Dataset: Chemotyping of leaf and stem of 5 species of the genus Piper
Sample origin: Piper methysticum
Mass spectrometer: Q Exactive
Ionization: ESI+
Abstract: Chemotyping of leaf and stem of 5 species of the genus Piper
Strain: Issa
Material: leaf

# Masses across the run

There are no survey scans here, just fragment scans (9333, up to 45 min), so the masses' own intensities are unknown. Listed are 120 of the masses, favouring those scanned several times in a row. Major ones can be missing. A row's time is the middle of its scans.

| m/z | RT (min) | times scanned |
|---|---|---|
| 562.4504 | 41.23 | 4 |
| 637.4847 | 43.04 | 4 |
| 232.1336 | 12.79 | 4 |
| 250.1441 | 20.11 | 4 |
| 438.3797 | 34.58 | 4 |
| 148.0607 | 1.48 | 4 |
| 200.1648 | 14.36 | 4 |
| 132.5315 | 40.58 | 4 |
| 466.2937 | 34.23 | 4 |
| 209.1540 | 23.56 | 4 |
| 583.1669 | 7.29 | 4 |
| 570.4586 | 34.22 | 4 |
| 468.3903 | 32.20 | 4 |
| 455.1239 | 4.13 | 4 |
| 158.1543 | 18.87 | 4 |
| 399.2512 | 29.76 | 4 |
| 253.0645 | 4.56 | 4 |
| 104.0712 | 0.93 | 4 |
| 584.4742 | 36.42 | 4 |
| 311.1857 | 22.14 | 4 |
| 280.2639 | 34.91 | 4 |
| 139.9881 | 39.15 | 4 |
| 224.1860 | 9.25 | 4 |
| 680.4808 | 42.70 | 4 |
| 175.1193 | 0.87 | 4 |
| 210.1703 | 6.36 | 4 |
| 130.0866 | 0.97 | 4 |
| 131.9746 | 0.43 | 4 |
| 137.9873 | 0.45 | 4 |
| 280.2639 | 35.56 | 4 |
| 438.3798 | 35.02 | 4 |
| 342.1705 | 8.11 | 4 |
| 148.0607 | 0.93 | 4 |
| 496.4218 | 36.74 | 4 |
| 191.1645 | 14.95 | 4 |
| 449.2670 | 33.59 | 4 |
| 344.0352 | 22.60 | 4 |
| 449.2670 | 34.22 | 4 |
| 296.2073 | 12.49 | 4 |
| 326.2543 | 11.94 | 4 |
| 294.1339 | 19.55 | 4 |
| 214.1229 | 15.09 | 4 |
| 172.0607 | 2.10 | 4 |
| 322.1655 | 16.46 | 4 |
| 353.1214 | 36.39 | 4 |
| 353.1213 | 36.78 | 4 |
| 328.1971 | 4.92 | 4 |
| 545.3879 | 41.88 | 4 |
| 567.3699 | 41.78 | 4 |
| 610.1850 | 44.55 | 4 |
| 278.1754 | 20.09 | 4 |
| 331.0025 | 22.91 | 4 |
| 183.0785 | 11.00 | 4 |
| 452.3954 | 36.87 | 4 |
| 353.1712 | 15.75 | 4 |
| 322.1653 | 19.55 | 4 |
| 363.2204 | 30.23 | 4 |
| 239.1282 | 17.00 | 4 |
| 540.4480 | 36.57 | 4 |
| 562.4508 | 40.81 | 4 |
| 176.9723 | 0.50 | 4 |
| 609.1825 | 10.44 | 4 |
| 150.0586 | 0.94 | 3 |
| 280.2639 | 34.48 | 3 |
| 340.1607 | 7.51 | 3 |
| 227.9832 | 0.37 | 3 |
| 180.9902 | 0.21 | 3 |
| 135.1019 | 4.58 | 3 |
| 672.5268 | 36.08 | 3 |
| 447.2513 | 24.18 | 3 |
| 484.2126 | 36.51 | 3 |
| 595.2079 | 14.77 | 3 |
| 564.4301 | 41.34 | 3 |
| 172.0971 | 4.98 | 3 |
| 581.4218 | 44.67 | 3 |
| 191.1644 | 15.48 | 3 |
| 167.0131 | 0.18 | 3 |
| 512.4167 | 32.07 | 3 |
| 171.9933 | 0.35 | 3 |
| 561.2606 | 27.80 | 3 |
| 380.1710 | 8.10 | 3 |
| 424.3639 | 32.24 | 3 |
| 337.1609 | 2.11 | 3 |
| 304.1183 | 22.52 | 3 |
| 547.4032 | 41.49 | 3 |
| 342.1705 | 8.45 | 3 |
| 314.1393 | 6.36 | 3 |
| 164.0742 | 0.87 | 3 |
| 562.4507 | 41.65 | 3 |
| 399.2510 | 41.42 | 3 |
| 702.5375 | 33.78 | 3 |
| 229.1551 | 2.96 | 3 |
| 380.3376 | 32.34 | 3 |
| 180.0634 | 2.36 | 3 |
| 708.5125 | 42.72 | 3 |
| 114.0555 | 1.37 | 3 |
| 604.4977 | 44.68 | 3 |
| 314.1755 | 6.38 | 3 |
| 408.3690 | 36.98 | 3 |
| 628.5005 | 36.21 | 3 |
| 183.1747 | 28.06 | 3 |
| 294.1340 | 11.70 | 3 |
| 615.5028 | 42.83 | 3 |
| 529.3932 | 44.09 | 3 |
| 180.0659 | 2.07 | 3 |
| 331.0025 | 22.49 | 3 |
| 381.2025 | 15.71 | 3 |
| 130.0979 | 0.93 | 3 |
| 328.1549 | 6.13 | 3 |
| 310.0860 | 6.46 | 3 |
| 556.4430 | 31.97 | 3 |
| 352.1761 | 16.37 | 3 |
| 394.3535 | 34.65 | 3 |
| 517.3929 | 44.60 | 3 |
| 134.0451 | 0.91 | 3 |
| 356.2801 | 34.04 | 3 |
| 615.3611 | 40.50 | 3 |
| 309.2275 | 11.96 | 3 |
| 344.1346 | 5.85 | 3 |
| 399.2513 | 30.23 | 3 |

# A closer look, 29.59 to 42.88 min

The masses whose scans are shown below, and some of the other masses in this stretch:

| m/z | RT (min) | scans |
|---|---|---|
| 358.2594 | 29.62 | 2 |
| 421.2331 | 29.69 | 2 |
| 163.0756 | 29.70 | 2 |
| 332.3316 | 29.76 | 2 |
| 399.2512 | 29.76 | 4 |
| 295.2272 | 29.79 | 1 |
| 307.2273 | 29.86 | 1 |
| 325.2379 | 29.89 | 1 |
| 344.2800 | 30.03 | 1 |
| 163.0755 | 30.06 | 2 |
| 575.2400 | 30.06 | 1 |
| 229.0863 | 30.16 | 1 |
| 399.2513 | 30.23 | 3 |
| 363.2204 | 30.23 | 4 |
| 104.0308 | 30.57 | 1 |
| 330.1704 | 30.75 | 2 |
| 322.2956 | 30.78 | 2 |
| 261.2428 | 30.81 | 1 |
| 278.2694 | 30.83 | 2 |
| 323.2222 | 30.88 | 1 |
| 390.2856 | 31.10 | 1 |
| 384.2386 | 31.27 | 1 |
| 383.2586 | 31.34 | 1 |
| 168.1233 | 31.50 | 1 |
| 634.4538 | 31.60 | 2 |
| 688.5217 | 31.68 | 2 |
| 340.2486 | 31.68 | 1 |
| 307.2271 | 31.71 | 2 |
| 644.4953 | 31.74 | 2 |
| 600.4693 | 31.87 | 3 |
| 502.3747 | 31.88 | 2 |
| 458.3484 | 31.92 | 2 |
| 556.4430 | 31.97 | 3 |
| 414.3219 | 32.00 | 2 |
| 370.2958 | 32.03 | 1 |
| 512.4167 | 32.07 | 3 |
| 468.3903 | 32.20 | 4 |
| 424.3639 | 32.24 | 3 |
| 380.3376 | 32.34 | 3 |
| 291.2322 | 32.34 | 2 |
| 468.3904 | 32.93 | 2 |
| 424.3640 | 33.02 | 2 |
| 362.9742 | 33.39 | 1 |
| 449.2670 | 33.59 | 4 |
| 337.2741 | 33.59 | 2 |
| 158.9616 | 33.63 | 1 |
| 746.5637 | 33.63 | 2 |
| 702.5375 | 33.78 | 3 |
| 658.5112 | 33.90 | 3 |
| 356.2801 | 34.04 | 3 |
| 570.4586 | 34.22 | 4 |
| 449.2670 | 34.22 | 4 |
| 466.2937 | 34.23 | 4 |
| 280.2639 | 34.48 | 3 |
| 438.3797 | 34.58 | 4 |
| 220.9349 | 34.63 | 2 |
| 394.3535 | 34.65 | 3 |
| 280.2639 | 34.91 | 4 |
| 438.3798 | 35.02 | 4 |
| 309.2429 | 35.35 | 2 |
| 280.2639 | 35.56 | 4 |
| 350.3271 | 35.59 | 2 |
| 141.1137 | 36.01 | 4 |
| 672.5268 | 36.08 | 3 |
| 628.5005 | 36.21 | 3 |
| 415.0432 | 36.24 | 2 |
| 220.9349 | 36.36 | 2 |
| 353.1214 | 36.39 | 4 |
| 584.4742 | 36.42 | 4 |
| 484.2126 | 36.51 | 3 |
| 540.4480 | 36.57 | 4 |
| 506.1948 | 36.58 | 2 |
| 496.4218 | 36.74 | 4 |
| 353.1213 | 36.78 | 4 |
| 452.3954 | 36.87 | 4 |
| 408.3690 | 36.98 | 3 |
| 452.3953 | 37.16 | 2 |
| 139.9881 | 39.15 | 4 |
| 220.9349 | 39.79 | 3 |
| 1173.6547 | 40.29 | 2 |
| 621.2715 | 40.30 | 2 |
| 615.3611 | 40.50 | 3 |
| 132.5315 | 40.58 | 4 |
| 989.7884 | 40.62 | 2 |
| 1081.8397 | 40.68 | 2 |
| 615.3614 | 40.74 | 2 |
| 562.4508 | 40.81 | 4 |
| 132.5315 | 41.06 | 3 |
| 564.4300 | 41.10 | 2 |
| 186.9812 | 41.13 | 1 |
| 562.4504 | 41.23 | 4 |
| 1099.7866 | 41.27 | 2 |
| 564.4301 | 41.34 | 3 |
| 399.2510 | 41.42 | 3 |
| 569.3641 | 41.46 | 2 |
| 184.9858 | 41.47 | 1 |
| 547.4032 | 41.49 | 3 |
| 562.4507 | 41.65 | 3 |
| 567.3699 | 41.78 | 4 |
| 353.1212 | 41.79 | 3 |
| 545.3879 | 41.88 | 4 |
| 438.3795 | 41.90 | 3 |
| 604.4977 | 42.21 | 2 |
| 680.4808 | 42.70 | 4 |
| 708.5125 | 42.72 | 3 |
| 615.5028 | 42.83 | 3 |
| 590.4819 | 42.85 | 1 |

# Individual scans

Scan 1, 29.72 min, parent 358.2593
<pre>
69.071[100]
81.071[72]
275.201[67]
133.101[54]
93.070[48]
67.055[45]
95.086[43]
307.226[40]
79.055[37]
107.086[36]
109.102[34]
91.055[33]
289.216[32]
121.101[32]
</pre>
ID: Ion formula C19H36NO5+; adduct and structure open. (p = 1.00)

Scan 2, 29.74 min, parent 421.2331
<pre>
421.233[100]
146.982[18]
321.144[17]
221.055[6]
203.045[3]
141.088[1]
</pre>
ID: C18H39NaO7P+; most likely C18H39O7P as [M+Na]+. No structure assigned. (p = 1.00).
Candidates for C18H39O7P [M+Na]+, with the chance of each: 0.17 Tri(butoxyethyl)phosphate, CCCCOCCOP(=O)(OCCOCCCC)OCCOCCCC; 0.83 none of these

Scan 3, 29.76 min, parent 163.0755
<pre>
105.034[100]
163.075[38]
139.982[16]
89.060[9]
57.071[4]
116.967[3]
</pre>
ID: Ion formula C10H11O2+; adduct and structure open. (p = 0.98)

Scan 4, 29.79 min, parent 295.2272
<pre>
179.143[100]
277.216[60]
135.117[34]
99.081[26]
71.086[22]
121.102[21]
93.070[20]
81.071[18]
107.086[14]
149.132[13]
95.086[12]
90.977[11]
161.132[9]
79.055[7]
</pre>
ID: C18H31O3+; most likely C18H30O3 as [M+H]+. No structure assigned. (p = 0.91)

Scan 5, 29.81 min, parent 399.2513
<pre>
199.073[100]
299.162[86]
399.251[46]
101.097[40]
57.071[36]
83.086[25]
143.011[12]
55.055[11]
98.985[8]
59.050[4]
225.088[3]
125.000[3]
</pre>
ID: Elutes with scan 2, and the two masses fit one molecule, C18H39O7P, as [M+Na]+ there and [M+H]+ here. [M+H]+ of C18H39O7P; best candidate, uncertain: Tri(butoxyethyl)phosphate, CCCCOCCOP(=O)(OCCOCCCC)OCCOCCCC. (p = 0.67).
Candidates for C18H39O7P [M+H]+, with the chance of each: 0.67 Tri(butoxyethyl)phosphate, CCCCOCCOP(=O)(OCCOCCCC)OCCOCCCC; 0.33 none of these

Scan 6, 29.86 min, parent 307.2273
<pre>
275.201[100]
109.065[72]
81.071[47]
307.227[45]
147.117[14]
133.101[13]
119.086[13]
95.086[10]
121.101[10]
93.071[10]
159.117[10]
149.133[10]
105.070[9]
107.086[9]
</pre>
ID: Ion formula C19H31O3+; adduct and structure open. (p = 1.00)

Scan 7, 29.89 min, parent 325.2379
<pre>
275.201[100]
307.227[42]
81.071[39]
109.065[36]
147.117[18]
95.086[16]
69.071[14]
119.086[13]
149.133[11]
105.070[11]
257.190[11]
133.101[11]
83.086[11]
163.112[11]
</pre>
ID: Ion formula C19H33O4+; adduct and structure open. (p = 1.00)

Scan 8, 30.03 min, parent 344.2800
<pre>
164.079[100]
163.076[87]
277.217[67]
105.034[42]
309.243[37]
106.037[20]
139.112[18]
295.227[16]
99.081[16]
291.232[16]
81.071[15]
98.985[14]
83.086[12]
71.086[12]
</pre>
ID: Mass differences fit H2O + NH3 to 309.243. Best ion formula, uncertain: C19H38NO4+. (p = 0.55)

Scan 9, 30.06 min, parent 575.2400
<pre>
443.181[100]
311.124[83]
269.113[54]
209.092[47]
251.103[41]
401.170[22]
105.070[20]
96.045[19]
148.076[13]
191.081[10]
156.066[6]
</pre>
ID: By mass alone: 156.066 C7H10NO3+, 148.076 C9H10NO+, 105.070 C8H9+, 96.045 C5H6NO+. Candidate ion formulas, none certain: C32H35N2O8+, score 0.46. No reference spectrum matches.

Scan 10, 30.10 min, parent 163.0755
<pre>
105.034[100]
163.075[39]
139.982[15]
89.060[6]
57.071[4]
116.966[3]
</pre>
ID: Ion formula C10H11O2+; adduct and structure open. (p = 0.98)

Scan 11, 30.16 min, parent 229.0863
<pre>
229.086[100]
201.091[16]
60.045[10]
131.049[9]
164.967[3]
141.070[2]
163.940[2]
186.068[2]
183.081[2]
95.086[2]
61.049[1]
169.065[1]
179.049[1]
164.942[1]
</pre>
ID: Mass differences fit CO to 201.091, CH2O2 to 183.081. [M+H]+ of C14H12O3; best candidate, uncertain: Desmethoxyyangonin, COc1cc(C=Cc2ccccc2)oc(=O)c1. (p = 0.53).
Candidates for C14H12O3 [M+H]+, with the chance of each: 0.53 Desmethoxyyangonin, COc1cc(C=Cc2ccccc2)oc(=O)c1; 0.47 none of these

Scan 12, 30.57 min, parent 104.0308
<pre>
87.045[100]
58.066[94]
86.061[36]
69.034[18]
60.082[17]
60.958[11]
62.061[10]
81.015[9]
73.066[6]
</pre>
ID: Formula: undetermined. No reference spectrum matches.

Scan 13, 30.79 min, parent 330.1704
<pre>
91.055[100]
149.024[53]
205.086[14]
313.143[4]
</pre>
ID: Ion formula C19H24NO4+; adduct and structure open. (p = 0.99) Likely class: Benzene and substituted derivatives.

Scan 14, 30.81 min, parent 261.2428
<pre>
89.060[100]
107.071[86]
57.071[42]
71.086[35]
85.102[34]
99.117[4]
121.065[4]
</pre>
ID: Likely 2-(2-undecoxyethoxy)ethanol, CCCCCCCCCCCOCCOCCO or a close isomer (C15H32O3, [M+H]+). (p = 0.74) Likely class: Organooxygen compounds.

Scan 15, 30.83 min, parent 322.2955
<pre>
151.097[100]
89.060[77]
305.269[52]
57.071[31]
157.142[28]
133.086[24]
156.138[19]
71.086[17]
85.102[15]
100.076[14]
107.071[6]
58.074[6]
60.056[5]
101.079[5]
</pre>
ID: Mass differences fit NH3 to 305.269. Likely 2-[2-(2-undecoxyethoxy)ethoxy]ethanol, CCCCCCCCCCCOCCOCCOCCO or a close isomer (C17H36O4, [M+NH4]+). (p = 0.70)

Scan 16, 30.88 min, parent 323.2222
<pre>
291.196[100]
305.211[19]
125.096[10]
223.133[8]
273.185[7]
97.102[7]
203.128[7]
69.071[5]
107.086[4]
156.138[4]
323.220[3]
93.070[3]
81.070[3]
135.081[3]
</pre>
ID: Mass differences fit H2O to 305.211, CH4O to 291.196. A weak lead: FA 18:4;O2 methyl ester, C19H30O4, [M+H]+. (p = 0.70)

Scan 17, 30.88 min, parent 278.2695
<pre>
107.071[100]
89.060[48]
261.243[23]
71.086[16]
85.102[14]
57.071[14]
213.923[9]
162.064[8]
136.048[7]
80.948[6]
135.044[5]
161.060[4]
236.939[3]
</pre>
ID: Comes out with scan 14, and together they fit one molecule, C15H32O3, as [M+H]+ there and [M+NH4]+ here. So this ion is probably C15H36NO3+.
Candidates for C15H32O3 [M+NH4]+, with the chance of each: 0.40 2-(2-undecoxyethoxy)ethanol, CCCCCCCCCCCOCCOCCO; 0.05 2-[2-(9-methyldecoxy)ethoxy]ethanol, CC(C)CCCCCCCCOCCOCCO; 0.55 none of these

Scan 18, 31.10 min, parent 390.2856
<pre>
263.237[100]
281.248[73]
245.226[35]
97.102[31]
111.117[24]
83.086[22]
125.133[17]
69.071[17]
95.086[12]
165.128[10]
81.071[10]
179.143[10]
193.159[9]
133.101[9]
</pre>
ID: C20H40NO6+; most likely C20H36O6 as [M+NH4]+. No structure assigned. (p = 0.85)

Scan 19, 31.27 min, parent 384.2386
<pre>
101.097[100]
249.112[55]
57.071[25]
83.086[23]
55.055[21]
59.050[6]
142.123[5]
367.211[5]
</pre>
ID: Ion formula C20H34NO6+; adduct and structure open. (p = 1.00)

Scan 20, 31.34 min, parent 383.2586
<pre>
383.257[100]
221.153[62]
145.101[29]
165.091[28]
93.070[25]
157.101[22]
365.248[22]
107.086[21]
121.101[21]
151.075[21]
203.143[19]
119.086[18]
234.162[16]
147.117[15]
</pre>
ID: Ion formula C25H35O3+; adduct and structure open. (p = 1.00)

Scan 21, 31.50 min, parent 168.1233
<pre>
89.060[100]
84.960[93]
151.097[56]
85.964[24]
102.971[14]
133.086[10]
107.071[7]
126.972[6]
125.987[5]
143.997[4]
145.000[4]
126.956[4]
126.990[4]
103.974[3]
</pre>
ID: C6H18NO4+; most likely C6H14O4 as [M+NH4]+. No structure assigned. (p = 1.00).
Candidates for C6H14O4 [M+NH4]+, with the chance of each: 0.53 Triethylene glycol, OCCOCCOCCO; 0.47 none of these

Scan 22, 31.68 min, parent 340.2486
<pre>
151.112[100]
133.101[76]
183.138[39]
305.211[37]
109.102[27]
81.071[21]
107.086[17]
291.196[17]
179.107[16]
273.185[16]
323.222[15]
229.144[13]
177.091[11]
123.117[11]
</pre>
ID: Ion formula C19H34NO4+; adduct and structure open. (p = 1.00)

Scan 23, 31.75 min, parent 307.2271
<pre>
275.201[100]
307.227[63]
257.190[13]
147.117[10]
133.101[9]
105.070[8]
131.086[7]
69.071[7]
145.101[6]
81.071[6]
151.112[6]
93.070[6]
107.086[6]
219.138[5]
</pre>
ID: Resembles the [M+H-2H2O]+ spectrum of FA 18:2;O3 (m/z 293.2111); the precursor differs by +CH2. Ion formula C19H31O3+. Reads as one more CH2 (methylated form or homolog). The link is tentative.

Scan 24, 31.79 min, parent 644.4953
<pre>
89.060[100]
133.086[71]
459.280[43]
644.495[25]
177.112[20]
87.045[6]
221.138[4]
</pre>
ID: C32H70NO11+; most likely C32H66O11 as [M+NH4]+. No structure assigned. (p = 0.90).
Candidates for C32H66O11 [M+NH4]+, with the chance of each: 0.37 CCCCCCCCCCCCOCCOCCOCCOCCOCCOCCOCCOCCOCCOCCO; 0.06 CC(C)CC(C)CC(CC(C)C)OCCOCCOCCOCCOCCOCCOCCOCCOCCOCCO; 0.04 CCCCCCCCCCC(C)OCCOCCOCCOCCOCCOCCOCCOCCOCCOCCO (in silico); 0.53 none of these

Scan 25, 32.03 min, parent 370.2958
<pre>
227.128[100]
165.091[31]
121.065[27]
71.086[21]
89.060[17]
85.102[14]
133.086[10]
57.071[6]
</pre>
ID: C21H40NO4+; most likely C21H36O4 as [M+NH4]+. No structure assigned. (p = 0.97). Likely class: Phenol ethers.
Candidates for C21H36O4 [M+NH4]+, with the chance of each: 0.29 CCCCCCC(C)(C)c1ccc(OCCOCCOCCO)cc1; 0.71 none of these

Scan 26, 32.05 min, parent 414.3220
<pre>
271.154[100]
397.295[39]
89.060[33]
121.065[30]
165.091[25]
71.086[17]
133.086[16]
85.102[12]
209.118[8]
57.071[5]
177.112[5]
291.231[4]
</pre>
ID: Ion formula C23H44NO5+; adduct and structure open. (p = 1.00)

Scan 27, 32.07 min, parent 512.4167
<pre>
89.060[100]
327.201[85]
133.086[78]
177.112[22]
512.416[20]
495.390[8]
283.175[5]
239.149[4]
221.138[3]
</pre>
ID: C26H58NO8+; most likely C26H54O8 as [M+NH4]+. No structure assigned. (p = 0.96)

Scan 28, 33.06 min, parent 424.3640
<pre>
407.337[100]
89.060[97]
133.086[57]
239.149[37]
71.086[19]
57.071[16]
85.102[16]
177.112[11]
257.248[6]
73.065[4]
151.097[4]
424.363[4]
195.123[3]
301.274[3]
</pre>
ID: Mass differences fit NH3 to 407.337. Likely Laureth-5, CCCCCCCCCCCCOCCOCCOCCOCCOCCO or a close isomer (C22H46O6, [M+NH4]+). (p = 0.75) Likely class: Organooxygen compounds.

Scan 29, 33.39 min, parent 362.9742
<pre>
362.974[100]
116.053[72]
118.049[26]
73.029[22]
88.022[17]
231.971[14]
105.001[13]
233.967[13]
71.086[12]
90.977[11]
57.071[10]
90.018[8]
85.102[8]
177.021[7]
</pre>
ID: By mass alone: 85.102 C6H13+. Formula: undetermined. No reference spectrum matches.

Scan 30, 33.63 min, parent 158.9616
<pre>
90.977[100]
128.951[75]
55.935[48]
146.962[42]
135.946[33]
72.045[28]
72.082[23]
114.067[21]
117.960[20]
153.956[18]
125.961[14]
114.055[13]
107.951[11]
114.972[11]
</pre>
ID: Likely salt cluster ion. (p = 0.80)

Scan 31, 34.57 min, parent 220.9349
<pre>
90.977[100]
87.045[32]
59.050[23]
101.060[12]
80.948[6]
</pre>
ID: Formula: undetermined. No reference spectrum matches.

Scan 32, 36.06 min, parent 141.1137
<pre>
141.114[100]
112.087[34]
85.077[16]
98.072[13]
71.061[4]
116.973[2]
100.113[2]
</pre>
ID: Likely Methenamine, C1N2CN3CN1CN(C2)C3 (C6H12N4, [M+H]+). (p = 0.73).
Candidates for C6H12N4 [M+H]+, with the chance of each: 0.73 Methenamine, C1N2CN3CN1CN(C2)C3; 0.27 none of these

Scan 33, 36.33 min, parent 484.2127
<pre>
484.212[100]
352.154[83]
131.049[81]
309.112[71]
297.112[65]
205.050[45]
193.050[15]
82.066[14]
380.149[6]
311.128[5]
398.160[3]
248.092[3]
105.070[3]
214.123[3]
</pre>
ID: Candidate ion formulas, none certain: C30H30NO5+, score 0.82. The first would be C30H29NO5 as [M+H]+. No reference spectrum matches.

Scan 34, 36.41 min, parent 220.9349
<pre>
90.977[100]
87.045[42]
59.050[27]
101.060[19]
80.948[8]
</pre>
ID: Formula: undetermined. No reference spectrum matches.

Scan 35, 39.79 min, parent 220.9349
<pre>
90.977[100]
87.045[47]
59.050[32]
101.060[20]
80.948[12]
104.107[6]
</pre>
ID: Formula: undetermined. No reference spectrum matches.

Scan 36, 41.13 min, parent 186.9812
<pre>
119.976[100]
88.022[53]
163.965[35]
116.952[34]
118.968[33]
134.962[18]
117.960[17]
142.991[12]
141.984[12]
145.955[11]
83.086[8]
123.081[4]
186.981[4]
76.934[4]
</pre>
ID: Likely inorganic or metal-containing ion. (p = 0.80)

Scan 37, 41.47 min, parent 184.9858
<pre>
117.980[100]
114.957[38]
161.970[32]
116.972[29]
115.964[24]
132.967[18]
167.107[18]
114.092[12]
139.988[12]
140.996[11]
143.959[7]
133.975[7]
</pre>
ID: Likely inorganic or metal-containing ion. (p = 0.80)

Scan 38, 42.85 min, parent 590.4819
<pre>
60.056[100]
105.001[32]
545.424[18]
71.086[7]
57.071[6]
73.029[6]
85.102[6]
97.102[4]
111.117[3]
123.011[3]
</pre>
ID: Mass differences fit C2H7N to 545.424. By mass alone: 85.102 C6H13+. Formula: undetermined. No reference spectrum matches.

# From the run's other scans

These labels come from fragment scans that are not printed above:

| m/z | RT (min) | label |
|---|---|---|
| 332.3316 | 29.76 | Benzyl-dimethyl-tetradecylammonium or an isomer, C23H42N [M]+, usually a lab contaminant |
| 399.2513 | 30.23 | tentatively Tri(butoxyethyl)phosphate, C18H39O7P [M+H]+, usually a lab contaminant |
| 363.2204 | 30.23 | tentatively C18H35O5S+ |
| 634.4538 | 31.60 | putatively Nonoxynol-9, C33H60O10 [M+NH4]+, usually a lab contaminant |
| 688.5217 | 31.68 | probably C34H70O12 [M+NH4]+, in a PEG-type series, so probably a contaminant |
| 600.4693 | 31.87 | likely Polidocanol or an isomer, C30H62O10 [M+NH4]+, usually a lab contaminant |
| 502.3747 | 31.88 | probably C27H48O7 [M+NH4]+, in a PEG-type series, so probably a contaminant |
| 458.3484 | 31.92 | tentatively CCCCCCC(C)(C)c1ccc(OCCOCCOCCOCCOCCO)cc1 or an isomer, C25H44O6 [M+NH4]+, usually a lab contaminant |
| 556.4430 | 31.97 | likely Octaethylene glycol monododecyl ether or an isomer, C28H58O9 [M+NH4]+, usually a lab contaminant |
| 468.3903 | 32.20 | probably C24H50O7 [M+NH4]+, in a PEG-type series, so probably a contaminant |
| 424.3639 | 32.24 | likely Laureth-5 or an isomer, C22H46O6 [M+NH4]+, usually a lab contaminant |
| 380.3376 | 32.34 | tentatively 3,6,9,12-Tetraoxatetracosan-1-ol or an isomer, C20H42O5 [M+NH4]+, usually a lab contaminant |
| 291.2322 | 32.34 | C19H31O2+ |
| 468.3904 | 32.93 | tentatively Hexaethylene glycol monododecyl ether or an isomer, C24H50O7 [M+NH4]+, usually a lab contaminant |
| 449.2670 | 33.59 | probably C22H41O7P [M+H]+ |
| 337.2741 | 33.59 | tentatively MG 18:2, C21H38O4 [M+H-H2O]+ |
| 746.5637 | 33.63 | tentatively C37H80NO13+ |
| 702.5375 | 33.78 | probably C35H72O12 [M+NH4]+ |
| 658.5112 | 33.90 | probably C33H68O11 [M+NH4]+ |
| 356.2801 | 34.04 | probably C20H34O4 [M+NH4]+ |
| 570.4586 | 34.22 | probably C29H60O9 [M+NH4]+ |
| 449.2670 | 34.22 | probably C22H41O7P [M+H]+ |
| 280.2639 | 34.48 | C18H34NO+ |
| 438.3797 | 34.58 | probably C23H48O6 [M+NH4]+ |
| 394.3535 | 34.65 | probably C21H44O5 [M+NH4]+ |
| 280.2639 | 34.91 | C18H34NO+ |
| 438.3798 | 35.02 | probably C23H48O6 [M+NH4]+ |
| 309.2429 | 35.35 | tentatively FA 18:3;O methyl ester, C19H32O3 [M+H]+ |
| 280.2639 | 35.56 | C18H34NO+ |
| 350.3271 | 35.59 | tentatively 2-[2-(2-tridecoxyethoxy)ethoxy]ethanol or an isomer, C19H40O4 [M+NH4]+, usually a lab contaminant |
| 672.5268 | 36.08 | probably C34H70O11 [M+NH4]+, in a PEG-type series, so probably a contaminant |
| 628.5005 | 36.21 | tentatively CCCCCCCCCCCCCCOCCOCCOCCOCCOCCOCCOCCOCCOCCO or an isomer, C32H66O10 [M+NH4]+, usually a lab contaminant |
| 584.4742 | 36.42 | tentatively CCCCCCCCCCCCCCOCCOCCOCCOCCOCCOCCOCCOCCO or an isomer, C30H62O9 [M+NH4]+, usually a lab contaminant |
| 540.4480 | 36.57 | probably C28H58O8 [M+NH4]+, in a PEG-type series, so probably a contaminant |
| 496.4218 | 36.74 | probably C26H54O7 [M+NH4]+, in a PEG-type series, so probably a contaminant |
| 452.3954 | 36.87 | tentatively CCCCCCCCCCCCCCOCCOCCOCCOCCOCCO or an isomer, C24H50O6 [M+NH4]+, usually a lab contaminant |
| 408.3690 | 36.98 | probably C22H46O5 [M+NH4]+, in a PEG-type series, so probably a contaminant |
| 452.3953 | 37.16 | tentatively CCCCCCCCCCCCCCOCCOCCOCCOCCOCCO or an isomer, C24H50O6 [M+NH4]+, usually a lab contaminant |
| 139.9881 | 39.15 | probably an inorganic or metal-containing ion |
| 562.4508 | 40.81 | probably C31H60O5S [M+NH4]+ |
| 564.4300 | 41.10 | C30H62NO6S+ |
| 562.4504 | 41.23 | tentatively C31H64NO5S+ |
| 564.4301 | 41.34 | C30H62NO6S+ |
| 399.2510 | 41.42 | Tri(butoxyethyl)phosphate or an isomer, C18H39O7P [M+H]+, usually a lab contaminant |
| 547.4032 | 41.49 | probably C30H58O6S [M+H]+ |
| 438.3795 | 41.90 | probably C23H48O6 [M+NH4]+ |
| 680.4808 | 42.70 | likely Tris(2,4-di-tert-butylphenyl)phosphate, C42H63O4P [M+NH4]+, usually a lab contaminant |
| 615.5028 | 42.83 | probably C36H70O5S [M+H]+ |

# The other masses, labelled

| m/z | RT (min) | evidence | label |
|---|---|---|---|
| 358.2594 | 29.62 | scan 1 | C19H36NO5+ |
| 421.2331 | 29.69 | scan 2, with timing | probably [M+Na]+ of the molecule that gives 399.2512 (tentatively Tri(butoxyethyl)phosphate), usually a lab contaminant |
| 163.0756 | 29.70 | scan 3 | C10H11O2+ |
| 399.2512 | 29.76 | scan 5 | tentatively Tri(butoxyethyl)phosphate, C18H39O7P [M+H]+, usually a lab contaminant |
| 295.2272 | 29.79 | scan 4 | probably C18H30O3 [M+H]+ |
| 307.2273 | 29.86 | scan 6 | C19H31O3+ |
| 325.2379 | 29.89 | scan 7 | C19H33O4+ |
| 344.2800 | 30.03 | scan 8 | tentatively C19H38NO4+ |
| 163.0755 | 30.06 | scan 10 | C10H11O2+ |
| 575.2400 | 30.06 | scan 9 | unknown |
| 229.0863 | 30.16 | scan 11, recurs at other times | tentatively Desmethoxyyangonin, C14H12O3 [M+H]+ (perhaps background, or a peak's tail) |
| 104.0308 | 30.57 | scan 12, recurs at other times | unknown (perhaps background, or a peak's tail) |
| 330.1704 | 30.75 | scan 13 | C19H24NO4+ |
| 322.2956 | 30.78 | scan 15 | likely 2-[2-(2-undecoxyethoxy)ethoxy]ethanol or an isomer, C17H36O4 [M+NH4]+, usually a lab contaminant |
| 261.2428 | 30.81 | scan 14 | likely 2-(2-undecoxyethoxy)ethanol or an isomer, C15H32O3 [M+H]+, usually a lab contaminant |
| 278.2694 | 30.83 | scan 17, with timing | probably [M+NH4]+ of the molecule that gives 261.2428 (likely 2-(2-undecoxyethoxy)ethanol or an isomer), usually a lab contaminant |
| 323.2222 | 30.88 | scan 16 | tentatively FA 18:4;O2 methyl ester, C19H30O4 [M+H]+ |
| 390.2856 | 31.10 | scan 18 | probably C20H36O6 [M+NH4]+ |
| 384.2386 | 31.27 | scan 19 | C20H34NO6+ |
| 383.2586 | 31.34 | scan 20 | C25H35O3+ |
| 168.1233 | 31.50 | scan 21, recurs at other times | probably C6H14O4 [M+NH4]+ (perhaps background, or a peak's tail) |
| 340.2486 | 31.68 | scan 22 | C19H34NO4+ |
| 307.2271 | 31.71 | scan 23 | C19H31O3+ |
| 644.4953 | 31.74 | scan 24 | probably C32H66O11 [M+NH4]+, in a PEG-type series, so probably a contaminant |
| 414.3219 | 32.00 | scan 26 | C23H44NO5+, in a PEG-type series, so probably a contaminant |
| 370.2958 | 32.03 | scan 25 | probably C21H36O4 [M+NH4]+, in a PEG-type series, so probably a contaminant |
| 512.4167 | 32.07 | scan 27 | probably C26H54O8 [M+NH4]+, in a PEG-type series, so probably a contaminant |
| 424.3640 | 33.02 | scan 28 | likely Laureth-5 or an isomer, C22H46O6 [M+NH4]+, usually a lab contaminant |
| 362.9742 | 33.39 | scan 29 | unknown |
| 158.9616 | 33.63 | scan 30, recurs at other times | probably a salt cluster ion (perhaps background, or a peak's tail) |
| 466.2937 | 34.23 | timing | probably [M+NH4]+ of the molecule that gives 449.2670 (C22H41O7P) |
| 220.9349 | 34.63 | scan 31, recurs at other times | unknown (perhaps background, or a peak's tail) |
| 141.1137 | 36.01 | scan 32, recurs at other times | likely Methenamine, C6H12N4 [M+H]+, usually a lab contaminant (perhaps background, or a peak's tail) |
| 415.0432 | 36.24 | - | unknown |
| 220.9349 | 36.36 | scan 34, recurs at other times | unknown (perhaps background, or a peak's tail) |
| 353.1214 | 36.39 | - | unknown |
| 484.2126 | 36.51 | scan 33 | unknown |
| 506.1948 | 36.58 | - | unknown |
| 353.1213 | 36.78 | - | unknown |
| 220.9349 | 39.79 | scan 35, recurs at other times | unknown (perhaps background, or a peak's tail) |
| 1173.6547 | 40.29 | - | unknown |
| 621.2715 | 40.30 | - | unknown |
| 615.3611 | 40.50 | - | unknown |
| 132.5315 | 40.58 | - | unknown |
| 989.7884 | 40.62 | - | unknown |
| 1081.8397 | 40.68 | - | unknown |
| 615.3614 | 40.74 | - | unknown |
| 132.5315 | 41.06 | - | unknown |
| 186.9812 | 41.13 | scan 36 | probably an inorganic or metal-containing ion |
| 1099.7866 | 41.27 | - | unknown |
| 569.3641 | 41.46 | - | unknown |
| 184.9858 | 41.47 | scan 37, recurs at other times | probably an inorganic or metal-containing ion (perhaps background, or a peak's tail) |
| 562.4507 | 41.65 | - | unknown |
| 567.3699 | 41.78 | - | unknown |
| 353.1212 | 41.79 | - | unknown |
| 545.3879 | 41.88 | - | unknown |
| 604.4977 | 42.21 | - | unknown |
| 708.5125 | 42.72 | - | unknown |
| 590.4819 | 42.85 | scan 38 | unknown |

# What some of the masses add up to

- At 29.76 min, 2 masses probably come from one molecule, tentatively Tri(butoxyethyl)phosphate (C18H39O7P), usually a lab contaminant: 399.2512 [M+H]+ and 421.2331 [M+Na]+.
- At 30.81 min, 2 masses probably come from one molecule, likely 2-(2-undecoxyethoxy)ethanol or an isomer (C15H32O3), usually a lab contaminant: 261.2428 [M+H]+ and 278.2694 [M+NH4]+.
- At 34.22 min, 2 masses probably come from one molecule, C22H41O7P: 449.2670 [M+H]+ and 466.2937 [M+NH4]+.